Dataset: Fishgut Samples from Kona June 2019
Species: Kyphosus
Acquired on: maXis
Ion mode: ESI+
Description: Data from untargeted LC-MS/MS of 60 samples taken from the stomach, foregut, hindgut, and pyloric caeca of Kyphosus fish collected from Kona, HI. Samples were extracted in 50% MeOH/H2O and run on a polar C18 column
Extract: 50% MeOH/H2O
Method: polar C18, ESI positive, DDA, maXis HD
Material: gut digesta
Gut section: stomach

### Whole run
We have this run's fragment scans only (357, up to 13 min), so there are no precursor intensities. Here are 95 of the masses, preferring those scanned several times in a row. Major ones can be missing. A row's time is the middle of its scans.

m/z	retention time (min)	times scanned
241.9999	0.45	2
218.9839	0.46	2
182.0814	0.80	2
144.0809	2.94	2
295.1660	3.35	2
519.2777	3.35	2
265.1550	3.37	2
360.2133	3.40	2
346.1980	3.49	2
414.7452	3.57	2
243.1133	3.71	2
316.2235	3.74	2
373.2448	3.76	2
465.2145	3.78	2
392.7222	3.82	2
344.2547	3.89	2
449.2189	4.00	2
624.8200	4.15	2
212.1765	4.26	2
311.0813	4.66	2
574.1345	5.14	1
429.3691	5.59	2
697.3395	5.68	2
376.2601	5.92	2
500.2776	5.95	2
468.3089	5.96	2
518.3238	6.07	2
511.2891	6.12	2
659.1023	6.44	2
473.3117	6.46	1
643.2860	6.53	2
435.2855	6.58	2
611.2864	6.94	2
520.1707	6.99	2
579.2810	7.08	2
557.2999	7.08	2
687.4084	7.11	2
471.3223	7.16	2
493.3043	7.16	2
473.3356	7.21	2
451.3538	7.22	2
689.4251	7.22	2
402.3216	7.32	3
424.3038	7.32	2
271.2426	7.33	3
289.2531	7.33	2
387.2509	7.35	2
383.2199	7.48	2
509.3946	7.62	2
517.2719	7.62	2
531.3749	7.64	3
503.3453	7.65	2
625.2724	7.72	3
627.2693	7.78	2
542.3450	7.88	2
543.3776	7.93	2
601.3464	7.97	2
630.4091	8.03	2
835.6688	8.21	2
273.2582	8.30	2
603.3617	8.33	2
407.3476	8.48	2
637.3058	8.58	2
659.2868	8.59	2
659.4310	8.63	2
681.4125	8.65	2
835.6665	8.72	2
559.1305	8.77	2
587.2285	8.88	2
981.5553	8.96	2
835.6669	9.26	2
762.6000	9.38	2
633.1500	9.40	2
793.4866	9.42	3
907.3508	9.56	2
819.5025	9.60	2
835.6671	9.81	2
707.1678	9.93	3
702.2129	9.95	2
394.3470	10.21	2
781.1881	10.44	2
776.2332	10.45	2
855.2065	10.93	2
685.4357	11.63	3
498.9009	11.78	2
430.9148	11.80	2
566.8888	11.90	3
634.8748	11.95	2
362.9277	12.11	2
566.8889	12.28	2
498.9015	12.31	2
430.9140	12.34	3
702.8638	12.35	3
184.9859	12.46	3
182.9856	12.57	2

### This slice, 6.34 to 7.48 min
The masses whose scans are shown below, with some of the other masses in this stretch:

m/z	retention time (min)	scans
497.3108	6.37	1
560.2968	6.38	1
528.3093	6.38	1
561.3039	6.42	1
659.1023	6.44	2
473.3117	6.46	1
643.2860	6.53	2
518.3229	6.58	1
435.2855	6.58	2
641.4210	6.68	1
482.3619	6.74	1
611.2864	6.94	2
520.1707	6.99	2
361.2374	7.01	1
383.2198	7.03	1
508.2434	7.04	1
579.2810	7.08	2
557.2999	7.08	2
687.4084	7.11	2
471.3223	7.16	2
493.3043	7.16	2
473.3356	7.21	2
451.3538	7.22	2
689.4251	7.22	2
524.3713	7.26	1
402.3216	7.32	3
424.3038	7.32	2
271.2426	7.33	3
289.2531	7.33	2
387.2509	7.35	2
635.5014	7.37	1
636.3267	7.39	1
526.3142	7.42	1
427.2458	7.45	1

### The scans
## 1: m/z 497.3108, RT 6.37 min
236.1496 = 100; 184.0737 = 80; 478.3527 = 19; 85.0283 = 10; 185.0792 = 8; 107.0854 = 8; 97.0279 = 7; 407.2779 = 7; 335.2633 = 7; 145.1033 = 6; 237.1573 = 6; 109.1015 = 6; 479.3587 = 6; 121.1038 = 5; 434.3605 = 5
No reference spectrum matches. No formula scored well. Small ions: 109.1015 C8H13+, 107.0854 C8H11+, 85.0283 C4H5O2+.

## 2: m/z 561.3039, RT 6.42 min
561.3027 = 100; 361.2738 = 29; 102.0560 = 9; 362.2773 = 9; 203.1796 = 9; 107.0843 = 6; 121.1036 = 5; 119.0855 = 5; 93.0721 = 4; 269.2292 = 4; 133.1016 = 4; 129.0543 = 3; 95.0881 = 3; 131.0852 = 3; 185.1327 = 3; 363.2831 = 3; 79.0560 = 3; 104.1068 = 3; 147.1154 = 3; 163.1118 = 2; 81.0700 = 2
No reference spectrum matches. No formula scored well. Small ions: 133.1016 C10H13+, 131.0852 C10H11+, 119.0855 C9H11+, 104.1068 C5H14NO+, 81.0700 C6H9+.

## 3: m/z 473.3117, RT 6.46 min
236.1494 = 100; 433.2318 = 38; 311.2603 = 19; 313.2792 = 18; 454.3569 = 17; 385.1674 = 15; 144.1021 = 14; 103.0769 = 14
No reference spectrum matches. No formula scored well. Losses from the precursor: C6H10O5 to 311.2603. Small ions: 144.1021 C7H14NO2+.

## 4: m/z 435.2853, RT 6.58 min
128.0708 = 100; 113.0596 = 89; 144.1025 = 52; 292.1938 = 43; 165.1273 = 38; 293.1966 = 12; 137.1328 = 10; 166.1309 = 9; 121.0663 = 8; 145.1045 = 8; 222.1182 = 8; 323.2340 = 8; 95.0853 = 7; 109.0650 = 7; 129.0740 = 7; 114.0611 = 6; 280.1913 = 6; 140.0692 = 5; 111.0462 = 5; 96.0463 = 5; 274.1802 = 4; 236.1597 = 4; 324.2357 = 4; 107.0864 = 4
Best ion formula, uncertain: C24H39N2O5+.
Fragment ions: 95.0853 = C7H11+; 109.0650 = C7H9O+; 113.0596 = C6H9O2+; 128.0708 = C6H10NO2+; 137.1328 = C10H17+; 144.1025 = C7H14NO2+; 165.1273 = C11H17O+; 274.1802 = C17H24NO2+; 280.1913 = C16H26NO3+; 323.2340 = C18H31N2O3+

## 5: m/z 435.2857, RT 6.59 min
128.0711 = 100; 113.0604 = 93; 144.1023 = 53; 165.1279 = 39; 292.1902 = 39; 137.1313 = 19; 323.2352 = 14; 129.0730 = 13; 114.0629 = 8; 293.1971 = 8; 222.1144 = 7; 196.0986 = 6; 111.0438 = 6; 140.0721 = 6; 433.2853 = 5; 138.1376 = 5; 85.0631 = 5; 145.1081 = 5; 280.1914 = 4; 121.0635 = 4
Best ion formula, uncertain: C24H39N2O5+.
Fragment ions: 111.0438 = C6H7O2+; 113.0604 = C6H9O2+; 128.0711 = C6H10NO2+; 144.1023 = C7H14NO2+; 165.1279 = C11H17O+; 280.1914 = C16H26NO3+; 292.1902 = C17H26NO3+

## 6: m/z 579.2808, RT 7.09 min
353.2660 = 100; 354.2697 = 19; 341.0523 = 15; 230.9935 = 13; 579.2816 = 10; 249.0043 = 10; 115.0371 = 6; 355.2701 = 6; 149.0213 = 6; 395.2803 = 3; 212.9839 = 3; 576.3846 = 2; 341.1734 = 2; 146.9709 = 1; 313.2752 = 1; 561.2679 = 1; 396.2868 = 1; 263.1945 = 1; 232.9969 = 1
Likely the lipid SQMG 16:0 (C25H48O11S, [M+Na]+).
Fragment ions: 115.0371 = C3H8NaO3+; 353.2660 = C19H38NaO4+; 579.2816 = C25H48NaO11S+ precursor

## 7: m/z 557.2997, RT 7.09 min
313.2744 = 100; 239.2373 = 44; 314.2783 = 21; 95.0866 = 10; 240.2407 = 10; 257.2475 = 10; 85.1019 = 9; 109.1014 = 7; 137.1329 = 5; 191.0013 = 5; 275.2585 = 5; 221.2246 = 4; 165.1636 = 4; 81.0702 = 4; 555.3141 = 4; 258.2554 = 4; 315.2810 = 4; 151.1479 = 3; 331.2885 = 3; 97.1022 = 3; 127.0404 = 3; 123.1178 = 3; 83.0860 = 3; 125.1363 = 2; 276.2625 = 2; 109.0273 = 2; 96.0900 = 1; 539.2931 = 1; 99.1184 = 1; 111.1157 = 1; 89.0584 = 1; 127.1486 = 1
Comes out with scan 6, and the two masses fit one molecule, C25H48O11S, as [M+Na]+ there and [M+H]+ here. Tentatively the lipid SQMG 16:0 (C25H48O11S, [M+H]+).
Fragment ions: 85.1019 = C6H13+; 109.1014 = C8H13+; 137.1329 = C10H17+; 191.0013 = C6H7O5S+; 239.2373 = C16H31O+; 257.2475 = C16H33O2+; 275.2585 = C16H35O3+; 313.2744 = C19H37O3+

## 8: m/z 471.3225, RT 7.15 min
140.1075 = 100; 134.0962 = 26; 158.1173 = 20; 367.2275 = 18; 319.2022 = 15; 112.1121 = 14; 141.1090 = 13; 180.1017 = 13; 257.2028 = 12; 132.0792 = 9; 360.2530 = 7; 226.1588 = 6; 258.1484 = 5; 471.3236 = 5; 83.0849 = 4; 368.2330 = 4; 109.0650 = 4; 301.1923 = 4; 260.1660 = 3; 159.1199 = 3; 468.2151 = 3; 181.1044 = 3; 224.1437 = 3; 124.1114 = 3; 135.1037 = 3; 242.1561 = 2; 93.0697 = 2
Best ion formula, uncertain: C28H43N2O4+.
Fragment ions: 83.0849 = C6H11+; 112.1121 = C7H14N+; 134.0962 = C9H12N+; 140.1075 = C8H14NO+; 158.1173 = C8H16NO2+; 180.1017 = C10H14NO2+; 226.1588 = C16H20N+; 257.2028 = C17H25N2+; 258.1484 = C16H20NO2+; 319.2022 = C18H27N2O3+; 360.2530 = C22H34NO3+; 367.2275 = C24H31O3+; 471.3236 = C28H43N2O4+ precursor

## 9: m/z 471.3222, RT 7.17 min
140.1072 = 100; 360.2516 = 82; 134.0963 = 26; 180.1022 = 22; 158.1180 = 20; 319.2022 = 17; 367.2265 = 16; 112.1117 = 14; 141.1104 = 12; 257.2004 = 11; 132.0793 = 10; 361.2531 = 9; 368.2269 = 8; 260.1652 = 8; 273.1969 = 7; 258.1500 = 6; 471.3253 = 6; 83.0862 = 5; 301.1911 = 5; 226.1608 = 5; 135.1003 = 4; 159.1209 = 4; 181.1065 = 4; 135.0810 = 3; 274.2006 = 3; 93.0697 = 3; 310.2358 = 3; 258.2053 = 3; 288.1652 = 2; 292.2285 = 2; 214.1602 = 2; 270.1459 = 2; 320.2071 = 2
Best ion formula, uncertain: C28H43N2O4+.
Fragment ions: 83.0862 = C6H11+; 112.1117 = C7H14N+; 134.0963 = C9H12N+; 140.1072 = C8H14NO+; 158.1180 = C8H16NO2+; 180.1022 = C10H14NO2+; 257.2004 = C17H25N2+; 258.1500 = C16H20NO2+; 260.1652 = C16H22NO2+; 273.1969 = C17H25N2O+; 301.1911 = C18H25N2O2+; 319.2022 = C18H27N2O3+; 367.2265 = C24H31O3+; 471.3253 = C28H43N2O4+ precursor

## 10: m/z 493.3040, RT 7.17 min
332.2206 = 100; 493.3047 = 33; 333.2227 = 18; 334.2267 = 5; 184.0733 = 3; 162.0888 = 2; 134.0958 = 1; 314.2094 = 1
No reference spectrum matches. Ranked ion formulas (unconfirmed): C23H46N2O7P+, score 0.10.

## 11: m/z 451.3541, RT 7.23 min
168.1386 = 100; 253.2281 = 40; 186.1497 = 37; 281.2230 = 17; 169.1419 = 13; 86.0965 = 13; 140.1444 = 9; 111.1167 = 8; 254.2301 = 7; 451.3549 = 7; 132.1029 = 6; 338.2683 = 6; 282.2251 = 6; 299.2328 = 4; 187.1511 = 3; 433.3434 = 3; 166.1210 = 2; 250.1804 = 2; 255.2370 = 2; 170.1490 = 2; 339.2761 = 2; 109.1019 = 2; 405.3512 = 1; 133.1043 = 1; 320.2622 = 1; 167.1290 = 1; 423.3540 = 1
Best ion formula, uncertain: C26H47N2O4+.
Fragment ions: 86.0965 = C5H12N+; 111.1167 = C8H15+; 132.1029 = C6H14NO2+; 140.1444 = C9H18N+; 168.1386 = C10H18NO+; 186.1497 = C10H20NO2+; 253.2281 = C15H29N2O+; 281.2230 = C16H29N2O2+; 299.2328 = C16H31N2O3+; 338.2683 = C20H36NO3+; 451.3549 = C26H47N2O4+ precursor

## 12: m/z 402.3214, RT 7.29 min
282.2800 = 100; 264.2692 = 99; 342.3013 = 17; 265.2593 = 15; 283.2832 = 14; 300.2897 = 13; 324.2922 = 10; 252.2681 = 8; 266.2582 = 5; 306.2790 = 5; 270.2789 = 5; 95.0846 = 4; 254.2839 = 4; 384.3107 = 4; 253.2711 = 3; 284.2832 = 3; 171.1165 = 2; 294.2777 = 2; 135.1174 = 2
Likely formula C22H43NO5 ([M+H]+, ion C22H44NO5+). Likely class: Carboxylic acids and derivatives.
Fragment ions: 252.2681 = C17H34N+; 254.2839 = C17H36N+; 264.2692 = C18H34N+; 270.2789 = C17H36NO+; 282.2800 = C18H36NO+; 300.2897 = C18H38NO2+; 306.2790 = C20H36NO+; 342.3013 = C20H40NO3+ (C2H4O2 lost)
Candidates for C22H43NO5 [M+H]+, with the chance of each: CCCCCCCCCCCCCCC(OC(C)=O)C(O)C(CO)NC(C)=O: 0.18; CCCCCCCCCCCCCCC(O)C(OC(C)=O)C(CO)NC(C)=O: 0.08; CCCCCCCCCCCCCCC(OC(C)=O)C(OC(C)=O)C(N)CO: 0.04; CCCCCCCCCCCCCCC(O)C(O)C(CO)N(C(C)=O)C(C)=O: 0.04; something else: 0.66

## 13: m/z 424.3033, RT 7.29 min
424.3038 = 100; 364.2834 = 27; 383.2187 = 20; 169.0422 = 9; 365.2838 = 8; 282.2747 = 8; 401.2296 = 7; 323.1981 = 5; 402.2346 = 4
Elutes with scan 12, and the two masses fit one molecule, C22H43NO5, as [M+H]+ there and [M+Na]+ here. That would make the ion C22H43NNaO5+.

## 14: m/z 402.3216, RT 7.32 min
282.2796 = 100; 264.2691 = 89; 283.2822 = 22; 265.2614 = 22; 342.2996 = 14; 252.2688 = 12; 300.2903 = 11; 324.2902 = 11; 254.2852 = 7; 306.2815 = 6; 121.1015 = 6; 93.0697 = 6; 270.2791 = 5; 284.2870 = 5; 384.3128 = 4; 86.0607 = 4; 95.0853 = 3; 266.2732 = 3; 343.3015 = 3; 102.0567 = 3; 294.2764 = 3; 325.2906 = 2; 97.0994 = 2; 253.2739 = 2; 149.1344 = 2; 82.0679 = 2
Likely formula C22H43NO5 ([M+H]+, ion C22H44NO5+). Likely class: Carboxylic acids and derivatives.
Fragment ions: 93.0697 = C7H9+; 121.1015 = C9H13+; 252.2688 = C17H34N+; 254.2852 = C17H36N+; 264.2691 = C18H34N+; 270.2791 = C17H36NO+; 282.2796 = C18H36NO+; 300.2903 = C18H38NO2+; 324.2902 = C20H38NO2+ (C2H6O3 lost); 342.2996 = C20H40NO3+ (C2H4O2 lost)
Candidates for C22H43NO5 [M+H]+, with the chance of each: CCCCCCCCCCCCCCC(OC(C)=O)C(O)C(CO)NC(C)=O: 0.18; CCCCCCCCCCCCCCC(O)C(OC(C)=O)C(CO)NC(C)=O: 0.08; CCCCCCCCCCCCCCC(OC(C)=O)C(OC(C)=O)C(N)CO: 0.04; CCCCCCCCCCCCCCC(O)C(O)C(CO)N(C(C)=O)C(C)=O: 0.04; something else: 0.66

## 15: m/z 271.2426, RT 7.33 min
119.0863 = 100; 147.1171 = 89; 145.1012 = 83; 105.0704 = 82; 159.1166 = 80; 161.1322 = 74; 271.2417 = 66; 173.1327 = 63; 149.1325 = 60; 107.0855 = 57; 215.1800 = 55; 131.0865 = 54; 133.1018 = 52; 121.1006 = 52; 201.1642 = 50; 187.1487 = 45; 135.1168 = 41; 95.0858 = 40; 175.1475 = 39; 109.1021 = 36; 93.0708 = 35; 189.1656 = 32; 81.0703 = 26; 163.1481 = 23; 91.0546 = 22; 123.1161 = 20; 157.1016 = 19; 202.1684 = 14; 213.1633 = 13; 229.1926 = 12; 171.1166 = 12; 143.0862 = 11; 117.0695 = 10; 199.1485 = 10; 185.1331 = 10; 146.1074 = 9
Ion formula C20H31+; adduct and structure open.
Fragment ions: 81.0703 = C6H9+; 91.0546 = C7H7+; 93.0708 = C7H9+; 95.0858 = C7H11+; 105.0704 = C8H9+; 107.0855 = C8H11+; 109.1021 = C8H13+; 117.0695 = C9H9+; 119.0863 = C9H11+; 121.1006 = C9H13+; 123.1161 = C9H15+; 131.0865 = C10H11+; 133.1018 = C10H13+; 135.1168 = C10H15+; 143.0862 = C11H11+; 145.1012 = C11H13+; 147.1171 = C11H15+; 149.1325 = C11H17+; 157.1016 = C12H13+; 159.1166 = C12H15+; 161.1322 = C12H17+; 163.1481 = C12H19+; 171.1166 = C13H15+; 173.1327 = C13H17+ (C7H14 lost); 175.1475 = C13H19+ (C7H12 lost); 185.1331 = C14H17+ (C6H14 lost); 187.1487 = C14H19+ (C6H12 lost); 199.1485 = C15H19+ (C5H12 lost); 201.1642 = C15H21+ (C5H10 lost); 213.1633 = C16H21+ (C4H10 lost); 215.1800 = C16H23+ (C4H8 lost); 271.2417 = C20H31+ precursor

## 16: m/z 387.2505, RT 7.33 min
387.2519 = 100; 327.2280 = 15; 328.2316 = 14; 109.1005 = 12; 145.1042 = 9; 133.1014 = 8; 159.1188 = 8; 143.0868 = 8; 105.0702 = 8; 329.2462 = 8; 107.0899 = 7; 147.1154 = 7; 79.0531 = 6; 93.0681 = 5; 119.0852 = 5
Ion formula C22H36NaO4+; adduct and structure open.
Fragment ions: 105.0702 = C8H9+; 109.1005 = C8H13+; 119.0852 = C9H11+; 133.1014 = C10H13+; 327.2280 = C20H32NaO2+ (C2H4O2 lost); 387.2519 = C22H36NaO4+ precursor

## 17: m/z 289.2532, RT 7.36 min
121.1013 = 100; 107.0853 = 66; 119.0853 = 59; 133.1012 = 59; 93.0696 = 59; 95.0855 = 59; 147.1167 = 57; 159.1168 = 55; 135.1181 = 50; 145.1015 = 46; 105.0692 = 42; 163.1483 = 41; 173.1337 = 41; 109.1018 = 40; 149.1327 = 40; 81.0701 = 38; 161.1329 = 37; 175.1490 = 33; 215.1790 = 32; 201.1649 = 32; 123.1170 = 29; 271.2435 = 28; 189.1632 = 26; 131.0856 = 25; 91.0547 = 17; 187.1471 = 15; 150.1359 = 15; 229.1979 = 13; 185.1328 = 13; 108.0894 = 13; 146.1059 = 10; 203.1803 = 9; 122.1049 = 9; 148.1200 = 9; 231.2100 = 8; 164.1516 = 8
Ion formula C20H33O+; adduct and structure open.
Fragment ions: 81.0701 = C6H9+; 91.0547 = C7H7+; 93.0696 = C7H9+; 95.0855 = C7H11+; 105.0692 = C8H9+; 107.0853 = C8H11+; 109.1018 = C8H13+; 119.0853 = C9H11+; 121.1013 = C9H13+; 123.1170 = C9H15+; 131.0856 = C10H11+; 133.1012 = C10H13+; 145.1015 = C11H13+; 147.1167 = C11H15+; 149.1327 = C11H17+; 159.1168 = C12H15+; 161.1329 = C12H17+; 163.1483 = C12H19+; 175.1490 = C13H19+; 189.1632 = C14H21+; 201.1649 = C15H21+ (C5H12O lost); 203.1803 = C15H23+ (C5H10O lost); 215.1790 = C16H23+ (C4H10O lost); 231.2100 = C17H27+ (C3H6O lost); 271.2435 = C20H31+ (H2O lost)

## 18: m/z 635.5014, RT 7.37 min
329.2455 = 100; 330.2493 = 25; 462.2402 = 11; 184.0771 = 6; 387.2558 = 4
Best ion formula, uncertain: C40H68NaO4+.
Fragment ions: 329.2455 = C20H34NaO2+

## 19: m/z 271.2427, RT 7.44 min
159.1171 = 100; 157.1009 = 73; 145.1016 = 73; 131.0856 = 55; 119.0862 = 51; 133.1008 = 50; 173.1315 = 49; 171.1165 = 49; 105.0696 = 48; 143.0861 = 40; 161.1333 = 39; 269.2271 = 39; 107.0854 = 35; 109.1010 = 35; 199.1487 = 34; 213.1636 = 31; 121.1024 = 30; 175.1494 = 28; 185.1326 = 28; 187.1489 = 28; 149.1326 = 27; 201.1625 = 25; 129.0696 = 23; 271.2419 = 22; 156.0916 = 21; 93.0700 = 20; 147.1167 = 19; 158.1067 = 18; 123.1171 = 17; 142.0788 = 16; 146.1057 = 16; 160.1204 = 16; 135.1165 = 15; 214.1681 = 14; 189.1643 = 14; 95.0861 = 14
Ion formula C20H31+; adduct and structure open.
Fragment ions: 93.0700 = C7H9+; 95.0861 = C7H11+; 105.0696 = C8H9+; 107.0854 = C8H11+; 109.1010 = C8H13+; 119.0862 = C9H11+; 123.1171 = C9H15+; 129.0696 = C10H9+; 131.0856 = C10H11+; 133.1008 = C10H13+; 135.1165 = C10H15+; 143.0861 = C11H11+; 145.1016 = C11H13+; 147.1167 = C11H15+; 149.1326 = C11H17+; 157.1009 = C12H13+; 159.1171 = C12H15+; 161.1333 = C12H17+; 171.1165 = C13H15+; 185.1326 = C14H17+ (C6H14 lost); 187.1489 = C14H19+ (C6H12 lost); 189.1643 = C14H21+ (C6H10 lost); 199.1487 = C15H19+ (C5H12 lost); 213.1636 = C16H21+ (C4H10 lost); 271.2419 = C20H31+ precursor

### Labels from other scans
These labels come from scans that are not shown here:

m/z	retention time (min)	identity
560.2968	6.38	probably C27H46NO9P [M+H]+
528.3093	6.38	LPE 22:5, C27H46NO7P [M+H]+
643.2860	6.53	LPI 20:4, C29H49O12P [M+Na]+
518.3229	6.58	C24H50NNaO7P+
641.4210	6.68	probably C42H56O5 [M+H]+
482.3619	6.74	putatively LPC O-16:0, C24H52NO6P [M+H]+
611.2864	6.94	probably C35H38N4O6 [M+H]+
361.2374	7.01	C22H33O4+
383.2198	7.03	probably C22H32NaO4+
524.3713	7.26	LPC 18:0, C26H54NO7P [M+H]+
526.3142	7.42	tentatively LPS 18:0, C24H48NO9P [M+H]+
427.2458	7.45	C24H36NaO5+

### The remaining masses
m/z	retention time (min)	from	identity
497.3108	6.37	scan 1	unknown
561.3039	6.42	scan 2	unknown
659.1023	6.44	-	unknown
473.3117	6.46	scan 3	unknown
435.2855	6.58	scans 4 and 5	tentatively C24H39N2O5+
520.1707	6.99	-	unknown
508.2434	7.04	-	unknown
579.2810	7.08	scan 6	likely SQMG 16:0, C25H48O11S [M+Na]+
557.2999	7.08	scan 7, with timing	probably [M+H]+ of the molecule that gives 579.2810 (likely SQMG 16:0)
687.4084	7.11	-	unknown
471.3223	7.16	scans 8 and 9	tentatively C28H43N2O4+
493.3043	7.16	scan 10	unknown
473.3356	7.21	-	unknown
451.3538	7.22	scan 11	tentatively C26H47N2O4+
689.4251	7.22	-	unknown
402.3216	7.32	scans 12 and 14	probably C22H43NO5 [M+H]+
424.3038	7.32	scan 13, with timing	probably [M+Na]+ of the molecule that gives 402.3216 (C22H43NO5)
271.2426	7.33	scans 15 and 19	C20H31+
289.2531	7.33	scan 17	C20H33O+
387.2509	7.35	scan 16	C22H36NaO4+
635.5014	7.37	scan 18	tentatively C40H68NaO4+
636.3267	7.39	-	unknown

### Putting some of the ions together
- At 7.08 min, 2 masses probably come from one molecule, likely SQMG 16:0 (C25H48O11S): 579.2810 [M+Na]+ and 557.2999 [M+H]+.
- At 7.32 min, 2 masses probably come from one molecule, C22H43NO5: 402.3216 [M+H]+ and 424.3038 [M+Na]+.